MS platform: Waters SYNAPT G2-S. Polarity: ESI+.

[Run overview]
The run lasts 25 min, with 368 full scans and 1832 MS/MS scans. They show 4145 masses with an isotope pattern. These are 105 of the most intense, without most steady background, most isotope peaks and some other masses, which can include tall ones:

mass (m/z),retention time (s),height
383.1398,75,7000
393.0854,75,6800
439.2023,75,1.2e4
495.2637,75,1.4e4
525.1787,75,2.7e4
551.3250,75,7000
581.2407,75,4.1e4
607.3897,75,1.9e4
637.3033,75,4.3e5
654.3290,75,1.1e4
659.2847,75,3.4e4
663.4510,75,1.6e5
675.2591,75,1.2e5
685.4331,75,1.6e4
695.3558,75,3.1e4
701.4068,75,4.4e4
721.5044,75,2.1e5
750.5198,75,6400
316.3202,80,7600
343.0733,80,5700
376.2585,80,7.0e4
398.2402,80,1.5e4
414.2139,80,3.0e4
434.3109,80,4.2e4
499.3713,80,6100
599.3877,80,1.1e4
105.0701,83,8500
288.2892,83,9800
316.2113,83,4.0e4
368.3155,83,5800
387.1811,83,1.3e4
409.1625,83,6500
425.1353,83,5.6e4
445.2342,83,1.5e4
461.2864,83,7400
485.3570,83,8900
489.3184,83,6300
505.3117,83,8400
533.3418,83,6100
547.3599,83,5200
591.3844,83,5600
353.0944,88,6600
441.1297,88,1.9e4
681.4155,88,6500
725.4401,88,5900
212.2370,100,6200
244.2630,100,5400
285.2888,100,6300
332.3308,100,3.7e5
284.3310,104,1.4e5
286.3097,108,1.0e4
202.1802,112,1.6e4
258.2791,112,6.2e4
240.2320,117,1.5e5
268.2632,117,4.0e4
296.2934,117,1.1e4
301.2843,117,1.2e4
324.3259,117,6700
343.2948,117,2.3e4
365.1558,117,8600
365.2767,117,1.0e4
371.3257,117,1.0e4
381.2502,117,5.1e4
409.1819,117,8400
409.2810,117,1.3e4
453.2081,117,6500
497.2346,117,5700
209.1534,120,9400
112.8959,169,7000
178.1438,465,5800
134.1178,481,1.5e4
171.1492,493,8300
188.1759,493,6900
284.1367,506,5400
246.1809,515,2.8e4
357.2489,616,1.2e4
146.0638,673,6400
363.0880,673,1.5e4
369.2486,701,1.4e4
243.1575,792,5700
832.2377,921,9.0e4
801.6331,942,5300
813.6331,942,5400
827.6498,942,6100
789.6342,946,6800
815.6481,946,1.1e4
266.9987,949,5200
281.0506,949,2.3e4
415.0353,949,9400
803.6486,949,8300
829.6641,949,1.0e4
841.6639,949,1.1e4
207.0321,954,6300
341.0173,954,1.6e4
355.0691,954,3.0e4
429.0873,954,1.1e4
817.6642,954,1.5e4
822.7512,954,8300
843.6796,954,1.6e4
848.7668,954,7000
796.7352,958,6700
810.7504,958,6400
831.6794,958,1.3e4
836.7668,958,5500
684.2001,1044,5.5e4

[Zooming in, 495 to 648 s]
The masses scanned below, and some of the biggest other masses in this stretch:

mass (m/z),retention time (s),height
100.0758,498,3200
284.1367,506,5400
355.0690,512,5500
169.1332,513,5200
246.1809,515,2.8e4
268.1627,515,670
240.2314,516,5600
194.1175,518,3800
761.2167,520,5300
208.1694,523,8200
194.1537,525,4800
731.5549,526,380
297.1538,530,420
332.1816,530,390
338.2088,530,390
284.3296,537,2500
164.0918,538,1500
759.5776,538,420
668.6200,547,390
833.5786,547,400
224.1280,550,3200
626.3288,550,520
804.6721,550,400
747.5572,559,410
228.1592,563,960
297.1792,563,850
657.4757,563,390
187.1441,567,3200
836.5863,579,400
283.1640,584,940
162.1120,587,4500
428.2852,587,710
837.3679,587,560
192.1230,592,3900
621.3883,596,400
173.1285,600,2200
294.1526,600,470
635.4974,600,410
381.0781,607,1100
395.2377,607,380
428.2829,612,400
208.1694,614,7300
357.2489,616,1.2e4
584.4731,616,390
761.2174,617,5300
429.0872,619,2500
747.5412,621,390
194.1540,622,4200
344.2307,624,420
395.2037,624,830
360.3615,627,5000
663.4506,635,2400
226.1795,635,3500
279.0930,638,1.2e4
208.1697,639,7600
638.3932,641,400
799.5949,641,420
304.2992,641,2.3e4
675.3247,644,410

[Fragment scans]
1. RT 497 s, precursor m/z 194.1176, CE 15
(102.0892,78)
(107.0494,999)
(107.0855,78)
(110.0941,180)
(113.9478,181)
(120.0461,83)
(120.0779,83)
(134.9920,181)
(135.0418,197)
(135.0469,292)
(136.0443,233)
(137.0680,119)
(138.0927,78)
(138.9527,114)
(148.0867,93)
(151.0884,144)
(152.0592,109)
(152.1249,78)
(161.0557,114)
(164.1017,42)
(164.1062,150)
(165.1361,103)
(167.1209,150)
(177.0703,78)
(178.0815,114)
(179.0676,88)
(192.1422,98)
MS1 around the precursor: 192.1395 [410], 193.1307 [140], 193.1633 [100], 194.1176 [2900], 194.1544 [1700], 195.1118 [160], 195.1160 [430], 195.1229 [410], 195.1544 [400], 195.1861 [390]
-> Tentative composition C11H16NO2+. Much of the strong signal is not assigned to this ion. The spectrum may be mixed.

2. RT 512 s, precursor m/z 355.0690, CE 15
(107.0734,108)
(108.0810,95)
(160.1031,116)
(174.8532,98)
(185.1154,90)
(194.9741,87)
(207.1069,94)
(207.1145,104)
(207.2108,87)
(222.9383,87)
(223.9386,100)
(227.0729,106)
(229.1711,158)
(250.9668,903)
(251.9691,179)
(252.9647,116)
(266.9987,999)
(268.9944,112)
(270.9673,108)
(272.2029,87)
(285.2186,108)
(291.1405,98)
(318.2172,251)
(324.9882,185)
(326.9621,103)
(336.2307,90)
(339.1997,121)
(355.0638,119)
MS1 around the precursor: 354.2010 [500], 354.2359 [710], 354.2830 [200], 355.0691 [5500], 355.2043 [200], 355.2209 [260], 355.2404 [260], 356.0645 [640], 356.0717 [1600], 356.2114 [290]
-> Low-mass fragments fit 108.0810 C7H10N+.

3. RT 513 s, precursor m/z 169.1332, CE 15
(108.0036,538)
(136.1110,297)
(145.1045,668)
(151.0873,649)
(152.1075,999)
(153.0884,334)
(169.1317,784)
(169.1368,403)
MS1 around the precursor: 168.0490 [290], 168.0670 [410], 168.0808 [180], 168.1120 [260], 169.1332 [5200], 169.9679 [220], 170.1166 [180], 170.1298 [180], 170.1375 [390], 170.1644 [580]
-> Tentative composition C9H17N2O+.

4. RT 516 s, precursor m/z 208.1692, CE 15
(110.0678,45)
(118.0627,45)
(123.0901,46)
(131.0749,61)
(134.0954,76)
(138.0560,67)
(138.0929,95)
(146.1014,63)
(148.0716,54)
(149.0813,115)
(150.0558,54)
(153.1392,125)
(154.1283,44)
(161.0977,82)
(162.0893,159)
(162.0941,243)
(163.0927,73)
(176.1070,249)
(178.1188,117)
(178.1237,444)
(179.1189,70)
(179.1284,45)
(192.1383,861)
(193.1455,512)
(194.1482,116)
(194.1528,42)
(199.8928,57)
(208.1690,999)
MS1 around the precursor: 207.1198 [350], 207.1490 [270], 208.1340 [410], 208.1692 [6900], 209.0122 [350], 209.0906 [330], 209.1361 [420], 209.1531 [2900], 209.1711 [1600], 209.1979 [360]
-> Tentative composition C13H22NO+.

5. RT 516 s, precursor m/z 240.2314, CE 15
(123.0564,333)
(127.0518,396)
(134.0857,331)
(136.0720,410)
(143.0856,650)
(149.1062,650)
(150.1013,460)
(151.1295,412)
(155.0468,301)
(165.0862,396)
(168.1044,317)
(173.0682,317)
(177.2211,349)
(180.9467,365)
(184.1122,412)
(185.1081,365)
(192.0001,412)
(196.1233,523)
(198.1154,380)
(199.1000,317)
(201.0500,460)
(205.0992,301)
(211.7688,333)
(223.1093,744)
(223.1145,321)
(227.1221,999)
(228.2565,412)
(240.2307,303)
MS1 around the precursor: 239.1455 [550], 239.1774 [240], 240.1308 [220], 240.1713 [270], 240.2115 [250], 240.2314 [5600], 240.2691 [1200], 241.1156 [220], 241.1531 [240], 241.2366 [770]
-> No confident match or formula.

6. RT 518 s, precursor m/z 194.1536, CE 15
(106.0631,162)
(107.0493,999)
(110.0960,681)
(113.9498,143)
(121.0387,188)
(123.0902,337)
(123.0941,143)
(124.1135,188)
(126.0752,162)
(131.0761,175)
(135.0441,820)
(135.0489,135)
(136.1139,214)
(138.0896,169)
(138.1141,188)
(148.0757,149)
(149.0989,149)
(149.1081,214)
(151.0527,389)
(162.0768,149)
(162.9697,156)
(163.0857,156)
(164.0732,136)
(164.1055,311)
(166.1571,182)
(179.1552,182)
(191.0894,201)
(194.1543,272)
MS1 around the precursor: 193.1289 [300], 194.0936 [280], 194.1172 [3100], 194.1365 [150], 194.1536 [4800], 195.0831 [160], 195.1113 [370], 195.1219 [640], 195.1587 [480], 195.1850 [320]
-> Tentative composition C12H20NO+. Much of the strong signal is not assigned to this ion. The spectrum may be mixed.

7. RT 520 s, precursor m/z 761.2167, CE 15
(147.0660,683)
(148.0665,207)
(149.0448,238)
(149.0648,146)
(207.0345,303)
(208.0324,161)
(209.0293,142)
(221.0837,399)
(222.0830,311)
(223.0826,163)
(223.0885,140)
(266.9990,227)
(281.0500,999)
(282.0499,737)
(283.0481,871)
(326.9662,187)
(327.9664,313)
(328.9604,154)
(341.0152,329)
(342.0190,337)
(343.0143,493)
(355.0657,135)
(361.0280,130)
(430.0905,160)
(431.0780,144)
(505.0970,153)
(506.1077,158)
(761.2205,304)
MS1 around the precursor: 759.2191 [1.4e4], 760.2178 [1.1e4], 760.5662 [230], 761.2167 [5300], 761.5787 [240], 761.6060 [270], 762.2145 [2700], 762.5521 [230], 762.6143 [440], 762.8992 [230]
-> Reads as siloxane background ion. A better scan would help confirm this.

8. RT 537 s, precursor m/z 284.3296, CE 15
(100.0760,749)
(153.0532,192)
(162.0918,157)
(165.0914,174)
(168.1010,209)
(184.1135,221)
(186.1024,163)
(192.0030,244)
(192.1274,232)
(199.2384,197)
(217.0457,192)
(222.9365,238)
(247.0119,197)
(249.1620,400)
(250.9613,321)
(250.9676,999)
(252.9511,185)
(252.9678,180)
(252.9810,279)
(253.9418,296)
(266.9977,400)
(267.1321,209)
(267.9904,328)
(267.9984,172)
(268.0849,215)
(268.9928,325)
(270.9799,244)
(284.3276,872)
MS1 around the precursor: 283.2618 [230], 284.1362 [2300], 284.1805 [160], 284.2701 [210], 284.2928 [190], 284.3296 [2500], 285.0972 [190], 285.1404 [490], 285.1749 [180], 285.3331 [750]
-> Unknown. The spectrum may be mixed.

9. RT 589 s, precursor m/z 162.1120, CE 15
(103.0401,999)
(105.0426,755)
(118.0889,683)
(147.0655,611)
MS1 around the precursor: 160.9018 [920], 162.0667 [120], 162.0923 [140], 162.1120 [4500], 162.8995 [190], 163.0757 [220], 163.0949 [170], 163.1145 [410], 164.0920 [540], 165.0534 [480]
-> The ion is C7H16NO3+. A better scan would help confirm this.

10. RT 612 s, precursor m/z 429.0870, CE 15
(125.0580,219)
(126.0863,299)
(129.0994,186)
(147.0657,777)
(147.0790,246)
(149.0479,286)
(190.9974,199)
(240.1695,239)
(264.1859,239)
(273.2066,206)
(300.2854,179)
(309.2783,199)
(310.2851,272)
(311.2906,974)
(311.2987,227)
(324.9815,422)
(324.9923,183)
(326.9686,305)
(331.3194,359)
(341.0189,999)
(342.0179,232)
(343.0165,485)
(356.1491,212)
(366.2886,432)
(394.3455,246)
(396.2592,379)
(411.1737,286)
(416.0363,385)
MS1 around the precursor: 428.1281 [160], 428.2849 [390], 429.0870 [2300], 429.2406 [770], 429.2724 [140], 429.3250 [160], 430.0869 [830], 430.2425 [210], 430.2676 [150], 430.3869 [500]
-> Unassigned. The spectrum may be mixed.

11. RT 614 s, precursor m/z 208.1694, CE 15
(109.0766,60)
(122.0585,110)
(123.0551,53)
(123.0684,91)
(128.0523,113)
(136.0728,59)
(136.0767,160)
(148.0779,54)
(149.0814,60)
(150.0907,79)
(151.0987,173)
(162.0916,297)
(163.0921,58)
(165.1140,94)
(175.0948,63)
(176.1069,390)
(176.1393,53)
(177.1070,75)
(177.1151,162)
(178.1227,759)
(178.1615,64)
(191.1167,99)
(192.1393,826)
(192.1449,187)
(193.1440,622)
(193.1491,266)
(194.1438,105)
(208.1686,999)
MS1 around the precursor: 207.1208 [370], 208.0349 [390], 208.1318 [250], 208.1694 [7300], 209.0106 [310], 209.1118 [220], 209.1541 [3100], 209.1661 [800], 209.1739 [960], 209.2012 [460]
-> The ion is C13H22NO+. Another ion of the same compound would help confirm this.

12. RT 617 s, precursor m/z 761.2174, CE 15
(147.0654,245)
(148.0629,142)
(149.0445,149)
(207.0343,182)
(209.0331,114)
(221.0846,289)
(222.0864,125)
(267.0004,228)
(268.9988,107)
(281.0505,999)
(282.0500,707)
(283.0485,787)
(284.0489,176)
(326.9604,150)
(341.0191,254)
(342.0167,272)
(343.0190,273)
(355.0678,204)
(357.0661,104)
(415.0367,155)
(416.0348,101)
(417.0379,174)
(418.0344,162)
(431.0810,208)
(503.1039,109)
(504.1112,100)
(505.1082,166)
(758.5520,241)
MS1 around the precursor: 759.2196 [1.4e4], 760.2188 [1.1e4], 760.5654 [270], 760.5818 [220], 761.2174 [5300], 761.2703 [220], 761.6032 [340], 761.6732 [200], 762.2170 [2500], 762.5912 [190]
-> Low-mass fragments fit 149.0445 C5H9O5+, 147.0654 C6H11O4+.

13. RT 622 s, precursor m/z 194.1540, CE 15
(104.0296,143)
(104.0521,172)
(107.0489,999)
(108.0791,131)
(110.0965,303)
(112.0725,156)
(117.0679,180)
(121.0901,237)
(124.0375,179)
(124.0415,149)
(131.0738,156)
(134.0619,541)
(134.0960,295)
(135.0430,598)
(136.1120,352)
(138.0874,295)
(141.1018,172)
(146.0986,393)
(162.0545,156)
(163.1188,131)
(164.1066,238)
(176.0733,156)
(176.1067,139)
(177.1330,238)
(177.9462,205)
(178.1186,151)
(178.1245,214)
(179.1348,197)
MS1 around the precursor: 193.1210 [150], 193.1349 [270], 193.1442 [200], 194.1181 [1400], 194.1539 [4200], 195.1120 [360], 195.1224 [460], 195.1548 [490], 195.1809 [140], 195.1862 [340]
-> Tentative composition C12H20NO+. Much of the strong signal is not assigned to this ion.

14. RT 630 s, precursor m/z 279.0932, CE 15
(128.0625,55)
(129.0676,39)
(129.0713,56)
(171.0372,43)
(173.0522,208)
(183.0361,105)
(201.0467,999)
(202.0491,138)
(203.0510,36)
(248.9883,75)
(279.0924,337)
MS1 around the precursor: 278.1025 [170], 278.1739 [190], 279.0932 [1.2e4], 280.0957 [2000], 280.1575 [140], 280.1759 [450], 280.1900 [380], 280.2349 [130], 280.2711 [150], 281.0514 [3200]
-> [M+H]+ of C18H15OP; best candidate, uncertain: Triphenylphosphine oxide, O=P(c1ccccc1)(c1ccccc1)c1ccccc1. Likely class: Benzene and substituted derivatives. A better scan would help confirm this.
Annotated peaks: m/z 279.0924 C18H16OP+ precursor; m/z 201.0467 C12H10OP+ (loss of C6H6)
Possible structures for C18H15OP [M+H]+ (probability): 58% Triphenylphosphine oxide, O=P(c1ccccc1)(c1ccccc1)c1ccccc1; 42% other

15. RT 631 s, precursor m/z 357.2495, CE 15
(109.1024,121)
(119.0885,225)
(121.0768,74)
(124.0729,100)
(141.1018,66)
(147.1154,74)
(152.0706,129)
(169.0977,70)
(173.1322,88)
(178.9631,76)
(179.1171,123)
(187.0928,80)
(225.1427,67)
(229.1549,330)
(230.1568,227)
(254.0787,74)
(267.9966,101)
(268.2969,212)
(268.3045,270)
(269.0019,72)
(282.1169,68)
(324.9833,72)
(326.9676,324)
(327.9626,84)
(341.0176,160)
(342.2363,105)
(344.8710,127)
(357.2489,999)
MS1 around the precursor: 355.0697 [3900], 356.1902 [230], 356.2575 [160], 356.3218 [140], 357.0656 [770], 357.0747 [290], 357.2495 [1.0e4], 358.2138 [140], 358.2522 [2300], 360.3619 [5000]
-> Low-mass fragments fit 173.1322 C13H17+, 152.0706 C8H10NO2+.

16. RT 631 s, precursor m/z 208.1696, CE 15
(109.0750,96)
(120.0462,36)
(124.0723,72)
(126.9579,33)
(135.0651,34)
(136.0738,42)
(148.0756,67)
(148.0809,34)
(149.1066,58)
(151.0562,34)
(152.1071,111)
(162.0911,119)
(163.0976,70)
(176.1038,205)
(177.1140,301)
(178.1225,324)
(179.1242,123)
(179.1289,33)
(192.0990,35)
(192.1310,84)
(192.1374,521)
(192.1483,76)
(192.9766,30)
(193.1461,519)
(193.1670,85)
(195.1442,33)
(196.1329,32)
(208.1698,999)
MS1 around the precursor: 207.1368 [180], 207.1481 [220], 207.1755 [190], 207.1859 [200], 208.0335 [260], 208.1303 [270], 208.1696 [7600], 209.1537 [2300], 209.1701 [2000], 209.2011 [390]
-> Tentative composition C13H22NO+.
Annotated peaks: m/z 208.1698 C13H22NO+ precursor; m/z 193.1461 C12H19NO+•; m/z 192.1374 C12H18NO+ (loss of CH4); m/z 178.1225 C11H16NO+ (loss of C2H6); m/z 152.1071 C9H14NO+ (loss of C4H8)
Possible structures for C13H21NO [M+H]+ (probability): 16% CC(C)(C)c1ccc(O)c(C(C)(C)C)n1 (in silico); 84% other

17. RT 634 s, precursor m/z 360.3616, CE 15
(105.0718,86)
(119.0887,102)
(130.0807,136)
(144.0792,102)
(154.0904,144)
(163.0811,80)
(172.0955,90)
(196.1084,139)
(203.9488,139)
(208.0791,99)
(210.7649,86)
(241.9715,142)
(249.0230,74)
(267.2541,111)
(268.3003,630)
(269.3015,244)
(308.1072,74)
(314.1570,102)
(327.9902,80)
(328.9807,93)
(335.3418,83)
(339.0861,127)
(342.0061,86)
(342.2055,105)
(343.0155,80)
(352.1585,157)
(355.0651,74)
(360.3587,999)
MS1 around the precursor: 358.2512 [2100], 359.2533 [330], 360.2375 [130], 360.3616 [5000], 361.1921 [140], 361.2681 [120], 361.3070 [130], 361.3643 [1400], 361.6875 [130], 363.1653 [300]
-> [M]+ of C25H46N; a weak lead is Cetalkonium, CCCCCCCCCCCCCCCC[N+](C)(C)Cc1ccccc1 or something close to it.

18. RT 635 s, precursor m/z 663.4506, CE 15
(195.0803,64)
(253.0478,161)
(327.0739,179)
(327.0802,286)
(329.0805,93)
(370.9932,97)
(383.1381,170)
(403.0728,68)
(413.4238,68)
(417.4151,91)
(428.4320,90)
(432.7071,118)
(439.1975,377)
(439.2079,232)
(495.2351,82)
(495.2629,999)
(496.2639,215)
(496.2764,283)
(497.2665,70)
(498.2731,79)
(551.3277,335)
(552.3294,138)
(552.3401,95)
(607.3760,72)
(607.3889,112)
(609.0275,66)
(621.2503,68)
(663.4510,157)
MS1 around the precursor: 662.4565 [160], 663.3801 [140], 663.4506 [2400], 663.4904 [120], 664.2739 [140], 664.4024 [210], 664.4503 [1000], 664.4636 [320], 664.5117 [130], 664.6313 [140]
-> Tentative composition C42H64O4P+. The call may need more than this one scan.

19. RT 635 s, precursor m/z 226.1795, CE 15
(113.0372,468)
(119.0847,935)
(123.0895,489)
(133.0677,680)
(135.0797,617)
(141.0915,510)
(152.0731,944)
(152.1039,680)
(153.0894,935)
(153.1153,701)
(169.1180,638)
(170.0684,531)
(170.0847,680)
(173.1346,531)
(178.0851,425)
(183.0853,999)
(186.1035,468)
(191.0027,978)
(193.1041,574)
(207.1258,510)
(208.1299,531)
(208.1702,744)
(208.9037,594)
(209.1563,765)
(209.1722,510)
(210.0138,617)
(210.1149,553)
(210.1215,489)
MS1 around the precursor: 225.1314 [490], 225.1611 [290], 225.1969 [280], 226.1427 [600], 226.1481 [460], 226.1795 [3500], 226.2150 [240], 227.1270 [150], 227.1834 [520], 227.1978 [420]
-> Tentative composition C13H24NO2+. Much of the strong signal is not assigned to this ion.

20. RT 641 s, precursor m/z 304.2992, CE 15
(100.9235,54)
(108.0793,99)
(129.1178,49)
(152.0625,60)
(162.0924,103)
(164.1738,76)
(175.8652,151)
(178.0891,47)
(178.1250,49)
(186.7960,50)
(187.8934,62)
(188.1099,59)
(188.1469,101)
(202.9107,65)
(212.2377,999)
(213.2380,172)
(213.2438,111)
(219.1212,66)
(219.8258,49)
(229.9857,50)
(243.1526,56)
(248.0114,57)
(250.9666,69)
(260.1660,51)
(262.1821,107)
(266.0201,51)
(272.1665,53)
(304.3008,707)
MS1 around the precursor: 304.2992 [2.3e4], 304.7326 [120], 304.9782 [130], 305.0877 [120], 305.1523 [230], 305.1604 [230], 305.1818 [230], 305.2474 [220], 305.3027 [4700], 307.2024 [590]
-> [M]+ of C21H38N; a weak lead is Benzododecinium, CCCCCCCCCCCC[N+](C)(C)Cc1ccccc1 or something close to it. Likely class: Benzene and substituted derivatives.
Annotated peaks: m/z 304.3008 C21H38N+ precursor; m/z 212.2377 C14H30N+ (loss of C7H8)

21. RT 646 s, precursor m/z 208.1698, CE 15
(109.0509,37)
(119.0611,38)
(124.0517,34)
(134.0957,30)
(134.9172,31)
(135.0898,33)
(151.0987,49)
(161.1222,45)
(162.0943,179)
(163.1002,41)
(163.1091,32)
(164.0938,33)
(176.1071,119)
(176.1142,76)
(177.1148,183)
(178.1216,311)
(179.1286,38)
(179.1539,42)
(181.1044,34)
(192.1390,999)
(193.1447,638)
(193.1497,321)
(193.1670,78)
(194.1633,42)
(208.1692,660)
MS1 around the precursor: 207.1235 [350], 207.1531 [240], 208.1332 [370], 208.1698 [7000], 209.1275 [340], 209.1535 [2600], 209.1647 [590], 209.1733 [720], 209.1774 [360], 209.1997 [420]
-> Tentative composition C13H22NO+. A better scan would help confirm this.

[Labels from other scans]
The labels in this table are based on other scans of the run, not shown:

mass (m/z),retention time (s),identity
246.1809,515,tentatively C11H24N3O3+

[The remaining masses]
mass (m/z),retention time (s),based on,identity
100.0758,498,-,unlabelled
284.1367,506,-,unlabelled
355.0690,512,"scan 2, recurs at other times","unlabelled (perhaps background, or a peak's tail)"
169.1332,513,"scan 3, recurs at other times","tentatively C9H17N2O+ (perhaps background, or a peak's tail)"
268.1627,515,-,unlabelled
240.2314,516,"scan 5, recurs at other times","unlabelled (perhaps background, or a peak's tail)"
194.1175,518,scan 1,tentatively C11H16NO2+ (the spectrum may be mixed)
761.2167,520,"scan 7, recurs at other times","probably a siloxane background ion (perhaps background, or a peak's tail)"
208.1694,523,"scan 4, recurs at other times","tentatively C13H22NO+ (perhaps background, or a peak's tail)"
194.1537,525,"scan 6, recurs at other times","tentatively C12H20NO+ (the spectrum may be mixed) (perhaps background, or a peak's tail)"
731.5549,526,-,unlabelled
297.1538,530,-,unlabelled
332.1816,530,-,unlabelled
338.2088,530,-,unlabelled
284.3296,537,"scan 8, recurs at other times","unlabelled (perhaps background, or a peak's tail)"
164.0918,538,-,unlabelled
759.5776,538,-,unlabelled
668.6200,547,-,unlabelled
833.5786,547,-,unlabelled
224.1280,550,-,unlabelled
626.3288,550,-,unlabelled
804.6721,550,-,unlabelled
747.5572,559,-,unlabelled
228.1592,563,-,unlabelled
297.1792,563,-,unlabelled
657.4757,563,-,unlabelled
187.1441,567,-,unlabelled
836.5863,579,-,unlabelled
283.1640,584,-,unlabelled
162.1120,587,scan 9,probably C7H16NO3+
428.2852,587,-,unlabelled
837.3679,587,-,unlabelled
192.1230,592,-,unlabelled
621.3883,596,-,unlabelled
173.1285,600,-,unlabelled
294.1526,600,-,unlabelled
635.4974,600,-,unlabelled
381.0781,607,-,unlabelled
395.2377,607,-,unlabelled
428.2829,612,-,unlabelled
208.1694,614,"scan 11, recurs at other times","probably C13H22NO+ (perhaps background, or a peak's tail)"
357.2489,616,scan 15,unlabelled
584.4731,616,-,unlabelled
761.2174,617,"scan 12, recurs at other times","unlabelled (perhaps background, or a peak's tail)"
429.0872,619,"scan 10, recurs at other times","unlabelled (perhaps background, or a peak's tail)"
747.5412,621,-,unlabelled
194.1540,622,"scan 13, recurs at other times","tentatively C12H20NO+ (the spectrum may be mixed) (perhaps background, or a peak's tail)"
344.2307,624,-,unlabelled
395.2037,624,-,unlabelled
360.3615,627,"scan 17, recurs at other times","tentatively Cetalkonium or an isomer, C25H46N [M]+, usually a lab contaminant (perhaps background, or a peak's tail)"
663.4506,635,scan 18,tentatively C42H64O4P+
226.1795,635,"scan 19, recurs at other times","tentatively C13H24NO2+ (the spectrum may be mixed) (perhaps background, or a peak's tail)"
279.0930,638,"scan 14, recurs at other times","tentatively Triphenylphosphine oxide, C18H15OP [M+H]+, usually a lab contaminant (perhaps background, or a peak's tail)"
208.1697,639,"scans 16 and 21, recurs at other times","tentatively C13H22NO+ (perhaps background, or a peak's tail)"
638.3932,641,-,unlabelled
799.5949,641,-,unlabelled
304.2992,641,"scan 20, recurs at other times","tentatively Benzododecinium or an isomer, C21H38N [M]+, usually a lab contaminant (perhaps background, or a peak's tail)"
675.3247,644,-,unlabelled